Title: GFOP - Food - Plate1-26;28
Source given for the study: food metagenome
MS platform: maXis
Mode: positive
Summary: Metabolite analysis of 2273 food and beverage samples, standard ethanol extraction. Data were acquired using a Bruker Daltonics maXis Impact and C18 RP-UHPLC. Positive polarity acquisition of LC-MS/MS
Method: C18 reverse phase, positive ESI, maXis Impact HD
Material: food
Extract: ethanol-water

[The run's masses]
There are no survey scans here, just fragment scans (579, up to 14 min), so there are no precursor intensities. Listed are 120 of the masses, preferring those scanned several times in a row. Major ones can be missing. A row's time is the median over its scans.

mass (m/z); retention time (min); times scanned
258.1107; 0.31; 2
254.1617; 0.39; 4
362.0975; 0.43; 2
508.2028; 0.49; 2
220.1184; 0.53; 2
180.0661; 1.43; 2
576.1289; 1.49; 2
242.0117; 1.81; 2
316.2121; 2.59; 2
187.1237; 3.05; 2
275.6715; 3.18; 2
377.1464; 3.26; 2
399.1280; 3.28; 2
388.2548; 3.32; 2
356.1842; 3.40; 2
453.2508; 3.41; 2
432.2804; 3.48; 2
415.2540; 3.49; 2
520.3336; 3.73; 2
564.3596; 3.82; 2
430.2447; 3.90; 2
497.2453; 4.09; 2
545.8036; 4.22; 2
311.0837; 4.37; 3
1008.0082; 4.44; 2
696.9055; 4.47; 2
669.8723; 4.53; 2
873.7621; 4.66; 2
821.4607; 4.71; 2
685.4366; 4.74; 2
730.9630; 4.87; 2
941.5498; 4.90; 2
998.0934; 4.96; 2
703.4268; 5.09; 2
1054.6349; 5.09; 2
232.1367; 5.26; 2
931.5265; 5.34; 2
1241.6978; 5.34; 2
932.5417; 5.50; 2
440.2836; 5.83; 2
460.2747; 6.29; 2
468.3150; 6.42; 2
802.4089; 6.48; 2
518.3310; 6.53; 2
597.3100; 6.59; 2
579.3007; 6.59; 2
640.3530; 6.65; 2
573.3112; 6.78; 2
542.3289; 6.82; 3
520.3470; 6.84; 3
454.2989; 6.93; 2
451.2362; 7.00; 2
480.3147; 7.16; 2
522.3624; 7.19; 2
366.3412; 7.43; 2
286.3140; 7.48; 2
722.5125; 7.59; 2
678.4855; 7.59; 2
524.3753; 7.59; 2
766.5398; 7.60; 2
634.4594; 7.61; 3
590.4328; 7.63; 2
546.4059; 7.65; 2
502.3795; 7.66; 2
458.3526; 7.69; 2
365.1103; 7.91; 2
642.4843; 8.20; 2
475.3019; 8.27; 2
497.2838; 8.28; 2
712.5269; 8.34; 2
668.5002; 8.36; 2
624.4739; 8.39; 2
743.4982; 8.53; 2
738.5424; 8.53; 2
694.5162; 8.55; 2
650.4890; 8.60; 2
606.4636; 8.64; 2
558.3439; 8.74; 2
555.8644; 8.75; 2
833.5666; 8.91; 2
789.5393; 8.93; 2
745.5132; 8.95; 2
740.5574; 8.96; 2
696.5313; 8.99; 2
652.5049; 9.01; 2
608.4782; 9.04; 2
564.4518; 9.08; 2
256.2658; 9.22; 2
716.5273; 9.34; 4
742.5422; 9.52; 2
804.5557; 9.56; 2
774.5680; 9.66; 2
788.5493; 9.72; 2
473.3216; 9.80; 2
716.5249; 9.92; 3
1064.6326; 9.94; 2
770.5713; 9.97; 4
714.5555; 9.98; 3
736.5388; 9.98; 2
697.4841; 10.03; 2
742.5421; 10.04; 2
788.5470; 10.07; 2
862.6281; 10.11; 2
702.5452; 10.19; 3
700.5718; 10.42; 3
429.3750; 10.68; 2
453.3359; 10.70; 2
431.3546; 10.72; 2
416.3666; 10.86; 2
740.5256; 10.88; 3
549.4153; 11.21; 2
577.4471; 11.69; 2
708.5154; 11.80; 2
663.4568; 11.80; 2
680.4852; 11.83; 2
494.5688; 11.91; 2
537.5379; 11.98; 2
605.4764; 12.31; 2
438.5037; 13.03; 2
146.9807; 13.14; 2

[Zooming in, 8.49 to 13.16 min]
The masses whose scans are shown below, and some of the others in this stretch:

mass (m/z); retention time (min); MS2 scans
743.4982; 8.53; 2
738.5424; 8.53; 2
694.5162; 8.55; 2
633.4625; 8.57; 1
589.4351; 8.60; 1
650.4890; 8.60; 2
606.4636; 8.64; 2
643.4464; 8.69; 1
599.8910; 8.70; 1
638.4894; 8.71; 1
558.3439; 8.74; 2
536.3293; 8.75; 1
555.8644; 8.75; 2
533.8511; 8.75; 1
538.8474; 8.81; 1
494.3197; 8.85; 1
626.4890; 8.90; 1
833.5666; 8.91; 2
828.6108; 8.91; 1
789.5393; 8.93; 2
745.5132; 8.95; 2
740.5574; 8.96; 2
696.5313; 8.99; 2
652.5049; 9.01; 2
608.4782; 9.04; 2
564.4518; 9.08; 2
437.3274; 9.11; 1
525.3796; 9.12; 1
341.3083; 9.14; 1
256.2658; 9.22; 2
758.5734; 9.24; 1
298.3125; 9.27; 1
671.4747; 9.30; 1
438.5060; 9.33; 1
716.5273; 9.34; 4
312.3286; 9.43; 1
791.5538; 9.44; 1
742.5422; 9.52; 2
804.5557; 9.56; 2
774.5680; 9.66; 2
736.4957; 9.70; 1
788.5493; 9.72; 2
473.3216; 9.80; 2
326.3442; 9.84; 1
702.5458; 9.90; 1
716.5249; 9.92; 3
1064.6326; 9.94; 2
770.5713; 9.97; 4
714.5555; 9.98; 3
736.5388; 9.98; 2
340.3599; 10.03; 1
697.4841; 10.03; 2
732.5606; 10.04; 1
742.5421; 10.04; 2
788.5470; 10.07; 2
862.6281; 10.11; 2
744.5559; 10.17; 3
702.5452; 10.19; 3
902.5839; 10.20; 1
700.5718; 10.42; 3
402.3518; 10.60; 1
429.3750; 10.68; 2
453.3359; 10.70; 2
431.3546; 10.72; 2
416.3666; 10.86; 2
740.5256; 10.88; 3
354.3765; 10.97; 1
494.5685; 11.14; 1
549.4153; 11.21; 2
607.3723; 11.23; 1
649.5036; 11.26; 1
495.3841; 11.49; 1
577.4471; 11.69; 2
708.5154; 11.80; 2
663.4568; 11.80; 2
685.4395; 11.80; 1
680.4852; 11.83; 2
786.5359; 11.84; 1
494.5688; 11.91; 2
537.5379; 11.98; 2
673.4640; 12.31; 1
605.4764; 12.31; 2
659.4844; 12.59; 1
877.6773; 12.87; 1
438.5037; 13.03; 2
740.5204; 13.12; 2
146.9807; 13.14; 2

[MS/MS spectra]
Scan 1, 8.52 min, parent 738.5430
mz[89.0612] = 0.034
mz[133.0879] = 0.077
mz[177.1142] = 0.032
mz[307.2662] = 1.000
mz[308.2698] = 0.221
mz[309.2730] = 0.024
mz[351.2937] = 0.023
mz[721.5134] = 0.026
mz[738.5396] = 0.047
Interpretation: Formula candidates: C44H72N3O6+, score 0.22. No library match.

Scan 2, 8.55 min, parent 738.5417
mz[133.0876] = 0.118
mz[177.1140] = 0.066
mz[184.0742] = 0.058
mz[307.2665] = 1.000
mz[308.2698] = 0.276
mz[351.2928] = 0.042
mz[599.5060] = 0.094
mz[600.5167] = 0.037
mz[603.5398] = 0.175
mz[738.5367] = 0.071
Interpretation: Formula candidates: C40H78NNaO7P+, score 0.15. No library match.

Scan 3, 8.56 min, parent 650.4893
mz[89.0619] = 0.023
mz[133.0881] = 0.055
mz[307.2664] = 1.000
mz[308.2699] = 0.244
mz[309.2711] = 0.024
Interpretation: C34H68NO10+; most likely C34H64O10 as [M+NH4]+. No structure assigned.
Chance of each structure for C34H64O10 [M+NH4]+:
- 0.19 CCCCCC=CCC=CCCCCCCCC(=O)OCCOCCOCCOCCOCCOCCOCCOCCO (in silico)
- 0.81 something else
Fragment ions:
- 307.2664 C20H35O2+

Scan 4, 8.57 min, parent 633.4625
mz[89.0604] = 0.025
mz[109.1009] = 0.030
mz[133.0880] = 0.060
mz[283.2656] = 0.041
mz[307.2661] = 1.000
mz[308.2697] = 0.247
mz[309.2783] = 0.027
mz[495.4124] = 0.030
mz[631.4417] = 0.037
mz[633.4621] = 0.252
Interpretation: Elutes with scan 3, and together they fit one molecule, C34H64O10, as [M+NH4]+ there and [M+H]+ here. So this ion is probably C34H65O10+.
Fragment ions:
- 633.4621 C34H65O10+ precursor
- 307.2661 C20H35O2+
- 283.2656 C18H35O2+

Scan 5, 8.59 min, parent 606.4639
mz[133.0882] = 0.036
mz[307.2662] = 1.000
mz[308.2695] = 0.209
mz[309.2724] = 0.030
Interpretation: C32H64NO9+; most likely C32H60O9 as [M+NH4]+. No structure assigned.
Chance of each structure for C32H60O9 [M+NH4]+:
- 0.21 CCCCCC=CCC=CCCCCCCCC(=O)OCCOCCOCCOCCOCCOCCOCCO (in silico)
- 0.79 something else
Fragment ions:
- 307.2662 C20H35O2+

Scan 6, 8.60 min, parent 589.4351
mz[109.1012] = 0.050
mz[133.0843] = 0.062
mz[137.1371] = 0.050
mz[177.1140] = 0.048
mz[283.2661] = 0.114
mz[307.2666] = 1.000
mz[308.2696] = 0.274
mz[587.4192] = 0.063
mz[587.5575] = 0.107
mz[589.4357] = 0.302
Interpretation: Appears at about the same time as scan 5, and the two masses fit one molecule, C32H60O9, as [M+NH4]+ there and [M+H]+ here. So this ion is probably C32H61O9+.
Fragment ions:
- 589.4357 C32H61O9+ precursor
- 307.2666 C20H35O2+
- 283.2661 C18H35O2+
- 109.1012 C8H13+

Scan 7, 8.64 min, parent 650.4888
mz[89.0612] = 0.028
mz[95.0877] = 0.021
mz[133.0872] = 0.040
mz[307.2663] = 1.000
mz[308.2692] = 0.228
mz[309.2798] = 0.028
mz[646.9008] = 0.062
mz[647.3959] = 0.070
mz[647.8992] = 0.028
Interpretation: C34H68NO10+; most likely C34H64O10 as [M+NH4]+. No structure assigned.
Chance of each structure for C34H64O10 [M+NH4]+:
- 0.19 CCCCCC=CCC=CCCCCCCCC(=O)OCCOCCOCCOCCOCCOCCOCCOCCO (in silico)
- 0.81 something else
Fragment ions:
- 307.2663 C20H35O2+

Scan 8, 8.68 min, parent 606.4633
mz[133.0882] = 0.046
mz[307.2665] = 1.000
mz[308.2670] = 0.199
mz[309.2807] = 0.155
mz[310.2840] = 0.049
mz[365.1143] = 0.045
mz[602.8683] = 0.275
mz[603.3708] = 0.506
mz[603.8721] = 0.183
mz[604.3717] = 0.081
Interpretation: Ion formula probably C32H64NO9+. This scan alone may not settle the call. Some main peaks are unassigned, so the spectrum may be mixed.

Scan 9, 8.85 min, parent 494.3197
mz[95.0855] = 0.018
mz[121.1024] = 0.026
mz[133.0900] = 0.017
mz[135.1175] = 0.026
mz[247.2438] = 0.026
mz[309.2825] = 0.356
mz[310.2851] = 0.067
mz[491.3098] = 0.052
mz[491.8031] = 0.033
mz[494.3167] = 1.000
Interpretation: Small ions: 135.1175 C10H15+, 121.1024 C9H13+. Formula: undetermined. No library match.

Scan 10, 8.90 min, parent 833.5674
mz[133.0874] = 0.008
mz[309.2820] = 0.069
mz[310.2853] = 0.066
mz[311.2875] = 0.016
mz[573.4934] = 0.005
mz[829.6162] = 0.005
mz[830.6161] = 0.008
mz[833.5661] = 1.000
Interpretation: Ion formula probably C42H82NaO14+. Another ion of the same compound would help confirm this.

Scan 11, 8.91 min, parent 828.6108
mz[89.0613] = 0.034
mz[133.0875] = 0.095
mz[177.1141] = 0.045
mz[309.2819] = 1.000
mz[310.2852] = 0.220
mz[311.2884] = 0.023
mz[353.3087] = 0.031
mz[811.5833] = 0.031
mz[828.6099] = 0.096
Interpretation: [M+NH4]+ of C42H82O14; a weak lead is CCCCCCCCC=CCCCCCCCC(=O)OCCOCCOCCOCCOCCOCCOCCOCCOCCOCCOCCOCCO or something close to it.
Fragment ions:
- 828.6099 C42H86NO14+ precursor
- 309.2819 C20H37O2+
- 177.1141 C8H17O4+
- 133.0875 C6H13O3+

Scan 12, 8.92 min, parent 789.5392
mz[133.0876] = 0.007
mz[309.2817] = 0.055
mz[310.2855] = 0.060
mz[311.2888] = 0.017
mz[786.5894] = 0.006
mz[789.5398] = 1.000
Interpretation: Ion formula probably C44H79NaO8P+. Another ion of the same compound would help confirm this.

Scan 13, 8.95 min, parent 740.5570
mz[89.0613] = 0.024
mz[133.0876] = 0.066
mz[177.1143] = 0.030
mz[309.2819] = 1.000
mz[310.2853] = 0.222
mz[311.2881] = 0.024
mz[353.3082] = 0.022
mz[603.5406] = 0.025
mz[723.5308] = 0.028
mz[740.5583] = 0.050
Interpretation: C38H78NO12+; most likely C38H74O12 as [M+NH4]+. No structure assigned. Class: Fatty Acyls.
Chance of each structure for C38H74O12 [M+NH4]+:
- 0.22 CCCCCCCCC=CCCCCCCCC(=O)OCCOCCOCCOCCOCCOCCOCCOCCOCCOCCO (in silico)
- 0.78 something else
Fragment ions:
- 740.5583 C38H78NO12+ precursor
- 309.2819 C20H37O2+
- 133.0876 C6H13O3+

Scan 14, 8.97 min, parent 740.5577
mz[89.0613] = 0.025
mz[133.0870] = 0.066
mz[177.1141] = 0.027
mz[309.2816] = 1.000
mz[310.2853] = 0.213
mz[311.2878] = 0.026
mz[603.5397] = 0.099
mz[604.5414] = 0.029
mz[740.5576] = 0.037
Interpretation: C38H78NO12+; most likely C38H74O12 as [M+NH4]+. No structure assigned. Class: Fatty Acyls.
Chance of each structure for C38H74O12 [M+NH4]+:
- 0.22 CCCCCCCCC=CCCCCCCCC(=O)OCCOCCOCCOCCOCCOCCOCCOCCOCCOCCO (in silico)
- 0.78 something else
Fragment ions:
- 740.5576 C38H78NO12+ precursor
- 309.2816 C20H37O2+
- 133.0870 C6H13O3+

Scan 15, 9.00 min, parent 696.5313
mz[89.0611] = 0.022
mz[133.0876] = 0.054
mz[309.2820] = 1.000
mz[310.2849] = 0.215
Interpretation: [M+NH4]+ of C36H70O11; a weak lead is CCCCCCCCC=CCCCCCCCC(=O)OCCOCCOCCOCCOCCOCCOCCOCCOCCO or something close to it.
Fragment ions:
- 309.2820 C20H37O2+
- 133.0876 C6H13O3+

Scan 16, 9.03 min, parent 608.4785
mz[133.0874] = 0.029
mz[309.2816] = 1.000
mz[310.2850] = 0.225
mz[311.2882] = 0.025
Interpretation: C32H66NO9+; most likely C32H62O9 as [M+NH4]+. No structure assigned. Class: Fatty Acyls.
Chance of each structure for C32H62O9 [M+NH4]+:
- 0.17 CCCCCCCCC=CCCCCCCCC(=O)OCCOCCOCCOCCOCCOCCOCCO (in silico)
- 0.83 something else
Fragment ions:
- 309.2816 C20H37O2+

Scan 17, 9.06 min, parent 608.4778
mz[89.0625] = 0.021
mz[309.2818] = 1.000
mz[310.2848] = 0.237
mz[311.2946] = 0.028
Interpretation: C32H66NO9+; most likely C32H62O9 as [M+NH4]+. No structure assigned. Class: Fatty Acyls.
Chance of each structure for C32H62O9 [M+NH4]+:
- 0.16 CCCCCCCCC=CCCCCCCCC(=O)OCCOCCOCCOCCOCCOCCOCCO (in silico)
- 0.84 something else
Fragment ions:
- 309.2818 C20H37O2+

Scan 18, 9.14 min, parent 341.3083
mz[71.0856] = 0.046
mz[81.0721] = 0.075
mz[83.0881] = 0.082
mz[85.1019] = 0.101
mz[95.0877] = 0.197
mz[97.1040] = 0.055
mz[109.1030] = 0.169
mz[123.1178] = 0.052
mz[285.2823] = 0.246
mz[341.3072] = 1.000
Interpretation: Probably MG 18:0, C21H42O4, as [M+H-H2O]+.
Fragment ions:
- 341.3072 C21H41O3+ precursor
- 285.2823 C18H37O2+ (C3H4O lost)
- 123.1178 C9H15+
- 109.1030 C8H13+
- 85.1019 C6H13+
- 71.0856 C5H11+

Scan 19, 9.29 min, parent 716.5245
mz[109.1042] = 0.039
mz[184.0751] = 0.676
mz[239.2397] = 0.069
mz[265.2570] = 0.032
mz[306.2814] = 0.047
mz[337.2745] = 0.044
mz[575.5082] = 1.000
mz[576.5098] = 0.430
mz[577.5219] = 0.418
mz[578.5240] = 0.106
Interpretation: Composition C39H75NO8P+; not identified further. Class: Glycerophospholipids.
Fragment ions:
- 577.5219 C37H69O4+ (C2H6NO4P lost)
- 575.5082 C37H67O4+ (C2H8NO4P lost)
- 337.2745 C21H37O3+
- 306.2814 C20H36NO+
- 239.2397 C16H31O+

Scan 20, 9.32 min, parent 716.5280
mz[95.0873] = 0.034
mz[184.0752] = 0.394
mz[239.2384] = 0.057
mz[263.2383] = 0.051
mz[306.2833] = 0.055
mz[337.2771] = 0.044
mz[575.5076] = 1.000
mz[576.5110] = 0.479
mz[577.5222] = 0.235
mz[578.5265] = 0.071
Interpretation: Composition C39H75NO8P+; not identified further. Class: Glycerophospholipids.
Fragment ions:
- 577.5222 C37H69O4+ (C2H6NO4P lost)
- 575.5076 C37H67O4+ (C2H8NO4P lost)
- 337.2771 C21H37O3+
- 306.2833 C20H36NO+
- 263.2383 C18H31O+
- 239.2384 C16H31O+

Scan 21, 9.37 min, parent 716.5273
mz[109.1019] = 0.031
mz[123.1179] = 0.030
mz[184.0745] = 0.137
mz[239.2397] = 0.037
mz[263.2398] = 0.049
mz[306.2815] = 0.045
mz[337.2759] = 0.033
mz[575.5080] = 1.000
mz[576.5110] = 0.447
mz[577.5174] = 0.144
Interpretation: Composition C39H75NO8P+; not identified further. Class: Glycerophospholipids.
Fragment ions:
- 575.5080 C37H67O4+ (C2H8NO4P lost)
- 306.2815 C20H36NO+
- 263.2398 C18H31O+
- 184.0745 C5H15NO4P+

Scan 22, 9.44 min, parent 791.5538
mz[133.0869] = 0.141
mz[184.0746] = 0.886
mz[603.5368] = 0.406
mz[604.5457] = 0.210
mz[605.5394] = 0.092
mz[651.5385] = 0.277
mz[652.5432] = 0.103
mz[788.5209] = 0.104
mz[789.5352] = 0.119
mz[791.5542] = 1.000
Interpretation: Ion formula probably C41H80N2O10P+.
Fragment ions:
- 791.5542 C41H80N2O10P+ precursor
- 604.5457 C35H75NO4P+ (C6H5NO6 lost)
- 184.0746 C5H15NO4P+

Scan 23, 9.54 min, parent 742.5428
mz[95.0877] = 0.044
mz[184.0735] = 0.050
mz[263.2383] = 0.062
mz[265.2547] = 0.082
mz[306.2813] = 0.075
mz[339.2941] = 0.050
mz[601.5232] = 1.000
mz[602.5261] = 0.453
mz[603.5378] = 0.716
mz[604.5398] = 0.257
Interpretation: Composition C41H77NO8P+; not identified further. Class: Glycerophospholipids.
Fragment ions:
- 603.5378 C39H71O4+ (C2H6NO4P lost)
- 601.5232 C39H69O4+ (C2H8NO4P lost)
- 306.2813 C20H36NO+
- 265.2547 C18H33O+
- 263.2383 C18H31O+
- 184.0735 C5H15NO4P+

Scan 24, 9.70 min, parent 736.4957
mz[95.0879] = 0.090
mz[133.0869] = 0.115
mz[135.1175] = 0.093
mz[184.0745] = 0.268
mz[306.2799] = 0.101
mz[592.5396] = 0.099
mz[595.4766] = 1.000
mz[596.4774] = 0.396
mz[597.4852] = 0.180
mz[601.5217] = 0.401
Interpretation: Composition C41H71NO8P+; not identified further. Class: Glycerophospholipids.
Fragment ions:
- 601.5217 C39H69O4+ (C2H2NO4P lost)
- 595.4766 C39H63O4+ (C2H8NO4P lost)
- 306.2799 C20H36NO+
- 184.0745 C5H15NO4P+
- 135.1175 C10H15+

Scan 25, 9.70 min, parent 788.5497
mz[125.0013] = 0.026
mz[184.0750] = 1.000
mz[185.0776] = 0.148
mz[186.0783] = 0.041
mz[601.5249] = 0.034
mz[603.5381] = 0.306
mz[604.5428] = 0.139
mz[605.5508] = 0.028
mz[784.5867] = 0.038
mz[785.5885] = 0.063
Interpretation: Lipid: PS 36:2 (C42H78NO10P, [M+H]+).
Fragment ions:
- 603.5381 C39H71O4+ (C3H8NO6P lost)

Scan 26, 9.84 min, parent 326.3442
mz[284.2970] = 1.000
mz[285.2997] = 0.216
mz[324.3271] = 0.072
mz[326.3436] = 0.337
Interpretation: C21H44NO+; most likely C21H43NO as [M+H]+. No structure assigned.
Chance of each structure for C21H43NO [M+H]+:
- 0.08 N-propan-2-yloctadecanamide, CCCCCCCCCCCCCCCCCC(=O)NC(C)C
- 0.05 N-propyloctadecanamide, CCCCCCCCCCCCCCCCCC(=O)NCCC
- 0.87 something else
Fragment ions:
- 326.3436 C21H44NO+ precursor
- 284.2970 C18H38NO+ (C3H6 lost)

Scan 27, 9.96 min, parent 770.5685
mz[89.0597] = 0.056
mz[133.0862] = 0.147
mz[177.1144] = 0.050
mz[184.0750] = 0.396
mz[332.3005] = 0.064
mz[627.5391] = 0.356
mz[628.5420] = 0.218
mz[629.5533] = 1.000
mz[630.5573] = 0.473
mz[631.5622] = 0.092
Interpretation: Composition C43H81NO8P+; not identified further. Class: Glycerophospholipids.
Fragment ions:
- 629.5533 C41H73O4+ (C2H8NO4P lost)
- 628.5420 C37H75NO4P+ (C6H6O4 lost)
- 627.5391 C41H71O4+
- 184.0750 C5H15NO4P+

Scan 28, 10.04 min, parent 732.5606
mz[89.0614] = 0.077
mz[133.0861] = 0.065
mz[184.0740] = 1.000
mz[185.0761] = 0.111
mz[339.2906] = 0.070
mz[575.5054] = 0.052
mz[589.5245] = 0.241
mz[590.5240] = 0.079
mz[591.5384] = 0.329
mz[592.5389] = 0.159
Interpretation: Composition C40H79NO8P+; not identified further. Class: Glycerophospholipids.
Fragment ions:
- 591.5384 C38H71O4+ (C2H8NO4P lost)
- 589.5245 C38H69O4+
- 575.5054 C37H67O4+
- 339.2906 C21H39O3+
- 184.0740 C5H15NO4P+

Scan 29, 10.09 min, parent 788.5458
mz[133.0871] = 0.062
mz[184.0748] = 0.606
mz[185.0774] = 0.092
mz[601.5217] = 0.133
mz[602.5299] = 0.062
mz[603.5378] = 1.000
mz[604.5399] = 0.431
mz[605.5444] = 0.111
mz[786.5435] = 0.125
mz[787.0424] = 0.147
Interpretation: Lipid: PS 36:2 (C42H78NO10P, [M+H]+). Only the total of carbons and double bonds is known.
Fragment ions:
- 603.5378 C39H71O4+ (C3H8NO6P lost)
- 602.5299 C35H73NO4P+ (C7H6O6 lost)
- 601.5217 C39H69O4+ (C3H10NO6P lost)

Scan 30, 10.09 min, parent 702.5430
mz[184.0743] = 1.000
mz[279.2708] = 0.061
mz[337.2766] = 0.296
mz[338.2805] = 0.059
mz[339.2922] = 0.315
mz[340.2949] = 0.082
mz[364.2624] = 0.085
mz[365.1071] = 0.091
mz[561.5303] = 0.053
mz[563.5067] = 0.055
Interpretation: Composition C39H77NO7P+; not identified further. Class: Glycerophospholipids.
Fragment ions:
- 563.5067 C36H67O4+ (C3H10NO3P lost)
- 561.5303 C37H69O3+ (C2H8NO4P lost)
- 339.2922 C21H39O3+
- 337.2766 C21H37O3+
- 279.2708 C19H35O+
- 184.0743 C5H15NO4P+

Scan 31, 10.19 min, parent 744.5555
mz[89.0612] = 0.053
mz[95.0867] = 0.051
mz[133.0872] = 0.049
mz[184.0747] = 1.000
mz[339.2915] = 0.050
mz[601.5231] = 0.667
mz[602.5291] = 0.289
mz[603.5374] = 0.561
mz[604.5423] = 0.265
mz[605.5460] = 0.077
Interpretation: Composition C41H79NO8P+; not identified further. Class: Glycerophospholipids.
Fragment ions:
- 603.5374 C39H71O4+ (C2H8NO4P lost)
- 601.5231 C39H69O4+
- 339.2915 C21H39O3+
- 184.0747 C5H15NO4P+
- 95.0867 C7H11+

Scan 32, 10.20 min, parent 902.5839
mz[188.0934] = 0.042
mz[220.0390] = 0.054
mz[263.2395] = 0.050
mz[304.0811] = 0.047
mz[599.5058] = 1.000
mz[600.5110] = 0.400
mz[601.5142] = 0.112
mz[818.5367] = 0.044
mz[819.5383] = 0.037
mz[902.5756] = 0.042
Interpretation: C47H85NO13P+; most likely C47H84NO13P as [M+H]+. No structure assigned. Class: Glycerophospholipids.
Chance of each structure for C47H84NO13P [M+H]+:
- 0.22 CCCCCC=CCC=CCCCCCCCC(=O)OCC(COP(=O)(O)OCCNCC1(O)OCC(O)C(O)C1O)OC(=O)CCCCCCCC=CCC=CCCCCC (in silico)
- 0.78 something else
Fragment ions:
- 902.5756 C47H85NO13P+ precursor
- 818.5367 C46H77NO9P+
- 599.5058 C39H67O4+
- 263.2395 C18H31O+
- 188.0934 C8H14NO4+

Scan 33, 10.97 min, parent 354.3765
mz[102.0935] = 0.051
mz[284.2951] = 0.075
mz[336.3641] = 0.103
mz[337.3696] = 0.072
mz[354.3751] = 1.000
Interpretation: Ion formula probably C23H48NO+.
Fragment ions:
- 354.3751 C23H48NO+ precursor
- 336.3641 C23H46N+ (H2O lost)
- 284.2951 C18H38NO+ (C5H10 lost)

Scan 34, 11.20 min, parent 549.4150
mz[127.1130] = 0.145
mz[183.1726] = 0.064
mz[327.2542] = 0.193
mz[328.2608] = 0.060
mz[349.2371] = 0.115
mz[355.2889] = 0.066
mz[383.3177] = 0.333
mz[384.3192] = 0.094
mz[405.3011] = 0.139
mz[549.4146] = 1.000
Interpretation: C31H58NaO6+; most likely C31H58O6 as [M+Na]+. No structure assigned. Class: Glycerolipids.
Fragment ions:
- 549.4146 C31H58NaO6+ precursor
- 405.3011 C23H42NaO4+ (C8H16O2 lost)
- 355.2889 C21H39O4+ (C10H19NaO2 lost)
- 349.2371 C19H34NaO4+
- 127.1130 C8H15O+

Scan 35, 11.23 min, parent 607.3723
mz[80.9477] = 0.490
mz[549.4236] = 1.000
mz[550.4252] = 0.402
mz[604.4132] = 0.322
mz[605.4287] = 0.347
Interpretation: Ion formula probably C36H57KO3P+. Another ion of the same compound would help confirm this. Some main peaks are unassigned, so the spectrum may be mixed.

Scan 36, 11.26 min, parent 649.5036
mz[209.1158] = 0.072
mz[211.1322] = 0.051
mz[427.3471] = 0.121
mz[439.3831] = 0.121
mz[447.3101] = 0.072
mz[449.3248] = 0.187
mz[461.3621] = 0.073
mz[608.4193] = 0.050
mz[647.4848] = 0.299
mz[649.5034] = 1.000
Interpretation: Formula candidates: C34H69N2O9+, score 0.09. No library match.

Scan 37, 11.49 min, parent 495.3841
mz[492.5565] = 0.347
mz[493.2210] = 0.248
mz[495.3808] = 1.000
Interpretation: Composition C31H52NaO3+; not identified further. Another ion of the same compound would help confirm this.

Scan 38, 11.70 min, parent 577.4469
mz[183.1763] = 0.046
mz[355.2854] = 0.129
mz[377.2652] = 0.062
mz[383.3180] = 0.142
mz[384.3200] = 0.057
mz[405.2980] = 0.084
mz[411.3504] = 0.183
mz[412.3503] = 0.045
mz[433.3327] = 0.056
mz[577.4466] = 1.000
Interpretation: C33H62NaO6+; most likely C33H62O6 as [M+Na]+. No structure assigned. Class: Glycerolipids.
Fragment ions:
- 577.4466 C33H62NaO6+ precursor
- 433.3327 C25H46NaO4+ (C8H16O2 lost)
- 411.3504 C25H47O4+ (C8H15NaO2 lost)
- 405.2980 C23H42NaO4+ (C10H20O2 lost)
- 377.2652 C21H38NaO4+
- 183.1763 C12H23O+

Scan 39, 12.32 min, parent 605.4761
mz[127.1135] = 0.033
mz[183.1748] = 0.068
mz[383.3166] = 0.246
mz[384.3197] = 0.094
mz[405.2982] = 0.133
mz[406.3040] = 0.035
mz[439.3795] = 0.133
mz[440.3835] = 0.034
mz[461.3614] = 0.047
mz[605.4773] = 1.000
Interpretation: C35H66NaO6+; most likely C35H66O6 as [M+Na]+. No structure assigned. Class: Glycerolipids.
Fragment ions:
- 605.4773 C35H66NaO6+ precursor
- 461.3614 C27H50NaO4+ (C8H16O2 lost)
- 405.2982 C23H42NaO4+
- 183.1748 C12H23O+
- 127.1135 C8H15O+

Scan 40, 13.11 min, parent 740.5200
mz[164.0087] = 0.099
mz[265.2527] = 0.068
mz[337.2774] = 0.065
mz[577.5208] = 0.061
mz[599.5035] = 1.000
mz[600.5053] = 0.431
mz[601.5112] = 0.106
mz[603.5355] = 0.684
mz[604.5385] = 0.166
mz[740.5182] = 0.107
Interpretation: Ion formula probably C41H75NO8P+. This scan alone may not settle the call.
Fragment ions:
- 740.5182 C41H75NO8P+ precursor
- 603.5355 C39H71O4+ (C2H4NO4P lost)
- 599.5035 C39H67O4+ (C2H8NO4P lost)
- 577.5208 C37H69O4+ (C4H6NO4P lost)
- 337.2774 C21H37O3+
- 265.2527 C18H33O+

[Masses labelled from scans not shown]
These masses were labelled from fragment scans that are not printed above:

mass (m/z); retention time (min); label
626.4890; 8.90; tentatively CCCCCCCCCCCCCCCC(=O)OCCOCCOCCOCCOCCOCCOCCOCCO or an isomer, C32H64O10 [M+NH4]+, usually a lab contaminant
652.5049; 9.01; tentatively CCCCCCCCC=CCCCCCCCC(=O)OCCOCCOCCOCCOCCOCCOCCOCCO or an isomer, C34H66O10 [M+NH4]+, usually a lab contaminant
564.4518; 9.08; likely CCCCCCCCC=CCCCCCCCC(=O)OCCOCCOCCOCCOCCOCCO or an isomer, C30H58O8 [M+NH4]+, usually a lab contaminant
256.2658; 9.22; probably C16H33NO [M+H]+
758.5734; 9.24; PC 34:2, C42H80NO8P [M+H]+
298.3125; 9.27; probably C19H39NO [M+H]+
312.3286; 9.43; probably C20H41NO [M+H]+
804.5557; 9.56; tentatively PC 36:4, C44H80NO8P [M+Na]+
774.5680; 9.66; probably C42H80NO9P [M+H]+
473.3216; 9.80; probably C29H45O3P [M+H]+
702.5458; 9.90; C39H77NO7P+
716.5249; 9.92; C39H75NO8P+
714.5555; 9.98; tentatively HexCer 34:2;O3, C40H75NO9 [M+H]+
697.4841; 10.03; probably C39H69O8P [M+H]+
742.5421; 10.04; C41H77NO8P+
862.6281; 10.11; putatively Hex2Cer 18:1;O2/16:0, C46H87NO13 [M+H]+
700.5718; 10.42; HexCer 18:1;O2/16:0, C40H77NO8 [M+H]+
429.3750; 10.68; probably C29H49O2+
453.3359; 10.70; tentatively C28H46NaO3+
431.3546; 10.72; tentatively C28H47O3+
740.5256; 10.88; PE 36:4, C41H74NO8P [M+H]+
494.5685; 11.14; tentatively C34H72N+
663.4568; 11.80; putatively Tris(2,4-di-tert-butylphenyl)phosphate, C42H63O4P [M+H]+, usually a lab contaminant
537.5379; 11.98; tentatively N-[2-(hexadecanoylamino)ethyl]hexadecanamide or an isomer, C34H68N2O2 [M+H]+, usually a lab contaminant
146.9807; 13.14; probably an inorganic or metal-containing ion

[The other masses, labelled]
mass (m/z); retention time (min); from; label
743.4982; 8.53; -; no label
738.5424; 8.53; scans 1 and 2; no label
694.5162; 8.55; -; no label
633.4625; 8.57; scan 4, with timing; probably [M+H]+ of the molecule that gives 650.4890 (C34H64O10)
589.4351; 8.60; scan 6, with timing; probably [M+H]+ of the molecule that gives 606.4636 (C32H60O9)
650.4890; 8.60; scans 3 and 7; probably C34H64O10 [M+NH4]+
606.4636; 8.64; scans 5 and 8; probably C32H60O9 [M+NH4]+
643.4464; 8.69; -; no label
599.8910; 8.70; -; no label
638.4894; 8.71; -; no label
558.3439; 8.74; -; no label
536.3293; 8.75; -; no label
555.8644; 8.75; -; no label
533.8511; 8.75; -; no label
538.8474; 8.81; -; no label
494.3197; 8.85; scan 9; no label
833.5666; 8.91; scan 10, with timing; probably [M+Na]+ of the molecule that gives 828.6108 (C42H82O14), usually a lab contaminant
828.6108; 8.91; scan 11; tentatively CCCCCCCCC=CCCCCCCCC(=O)OCCOCCOCCOCCOCCOCCOCCOCCOCCOCCOCCOCCO or an isomer, C42H82O14 [M+NH4]+, usually a lab contaminant
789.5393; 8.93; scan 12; tentatively C44H79NaO8P+
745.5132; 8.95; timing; probably [M+Na]+ of the molecule that gives 740.5574 (C38H74O12)
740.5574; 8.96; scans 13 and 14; probably C38H74O12 [M+NH4]+
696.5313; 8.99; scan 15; tentatively CCCCCCCCC=CCCCCCCCC(=O)OCCOCCOCCOCCOCCOCCOCCOCCOCCO or an isomer, C36H70O11 [M+NH4]+, usually a lab contaminant
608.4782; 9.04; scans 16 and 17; probably C32H62O9 [M+NH4]+
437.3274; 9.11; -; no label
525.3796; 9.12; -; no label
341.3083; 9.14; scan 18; likely MG 18:0, C21H42O4 [M+H-H2O]+
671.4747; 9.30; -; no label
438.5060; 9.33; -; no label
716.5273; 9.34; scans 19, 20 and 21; C39H75NO8P+
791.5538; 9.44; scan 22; tentatively C41H80N2O10P+
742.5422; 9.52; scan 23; C41H77NO8P+
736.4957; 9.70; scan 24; C41H71NO8P+
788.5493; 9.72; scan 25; PS 36:2, C42H78NO10P [M+H]+
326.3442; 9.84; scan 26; probably C21H43NO [M+H]+
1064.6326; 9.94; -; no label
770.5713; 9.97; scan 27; C43H81NO8P+
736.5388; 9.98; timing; probably [M+Na]+ of the molecule that gives 714.5555 (tentatively HexCer 34:2;O3)
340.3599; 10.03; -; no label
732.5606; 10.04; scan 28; C40H79NO8P+
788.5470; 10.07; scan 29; PS 36:2, C42H78NO10P [M+H]+
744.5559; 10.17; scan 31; C41H79NO8P+
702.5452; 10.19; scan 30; C39H77NO7P+
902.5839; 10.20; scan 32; probably C47H84NO13P [M+H]+
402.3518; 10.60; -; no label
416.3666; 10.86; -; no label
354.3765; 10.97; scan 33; tentatively C23H48NO+
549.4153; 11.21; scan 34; probably C31H58O6 [M+Na]+
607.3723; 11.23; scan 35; tentatively C36H57KO3P+ (the spectrum may be mixed)
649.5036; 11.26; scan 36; no label
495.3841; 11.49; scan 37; probably C31H52NaO3+
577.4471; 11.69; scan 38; probably C33H62O6 [M+Na]+
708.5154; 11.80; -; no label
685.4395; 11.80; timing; probably [M+Na]+ of the molecule that gives 663.4568 (putatively Tris(2,4-di-tert-butylphenyl)phosphate), usually a lab contaminant
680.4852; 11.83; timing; probably [M+NH4]+ of the molecule that gives 663.4568 (putatively Tris(2,4-di-tert-butylphenyl)phosphate), usually a lab contaminant
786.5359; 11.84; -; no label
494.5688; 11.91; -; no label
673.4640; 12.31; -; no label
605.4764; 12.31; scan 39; probably C35H66O6 [M+Na]+
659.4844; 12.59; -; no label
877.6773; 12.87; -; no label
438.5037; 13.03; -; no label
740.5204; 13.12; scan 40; tentatively C41H75NO8P+

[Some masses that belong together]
- At 8.60 min, 2 masses probably come from one molecule, C34H64O10: 650.4890 [M+NH4]+ and 633.4625 [M+H]+.
- At 8.64 min, 2 masses probably come from one molecule, C32H60O9: 606.4636 [M+NH4]+ and 589.4351 [M+H]+.
- At 8.91 min, 2 masses probably come from one molecule, tentatively CCCCCCCCC=CCCCCCCCC(=O)OCCOCCOCCOCCOCCOCCOCCOCCOCCOCCOCCOCCO or an isomer (C42H82O14), usually a lab contaminant: 828.6108 [M+NH4]+ and 833.5666 [M+Na]+.
- At 8.96 min, 2 masses probably come from one molecule, C38H74O12: 740.5574 [M+NH4]+ and 745.5132 [M+Na]+.
- At 9.98 min, 2 masses probably come from one molecule, tentatively HexCer 34:2;O3 (C40H75NO9): 714.5555 [M+H]+ and 736.5388 [M+Na]+.
- At 11.80 min, 3 masses probably come from one molecule, putatively Tris(2,4-di-tert-butylphenyl)phosphate (C42H63O4P), usually a lab contaminant: 663.4568 [M+H]+, 685.4395 [M+Na]+ and 680.4852 [M+NH4]+.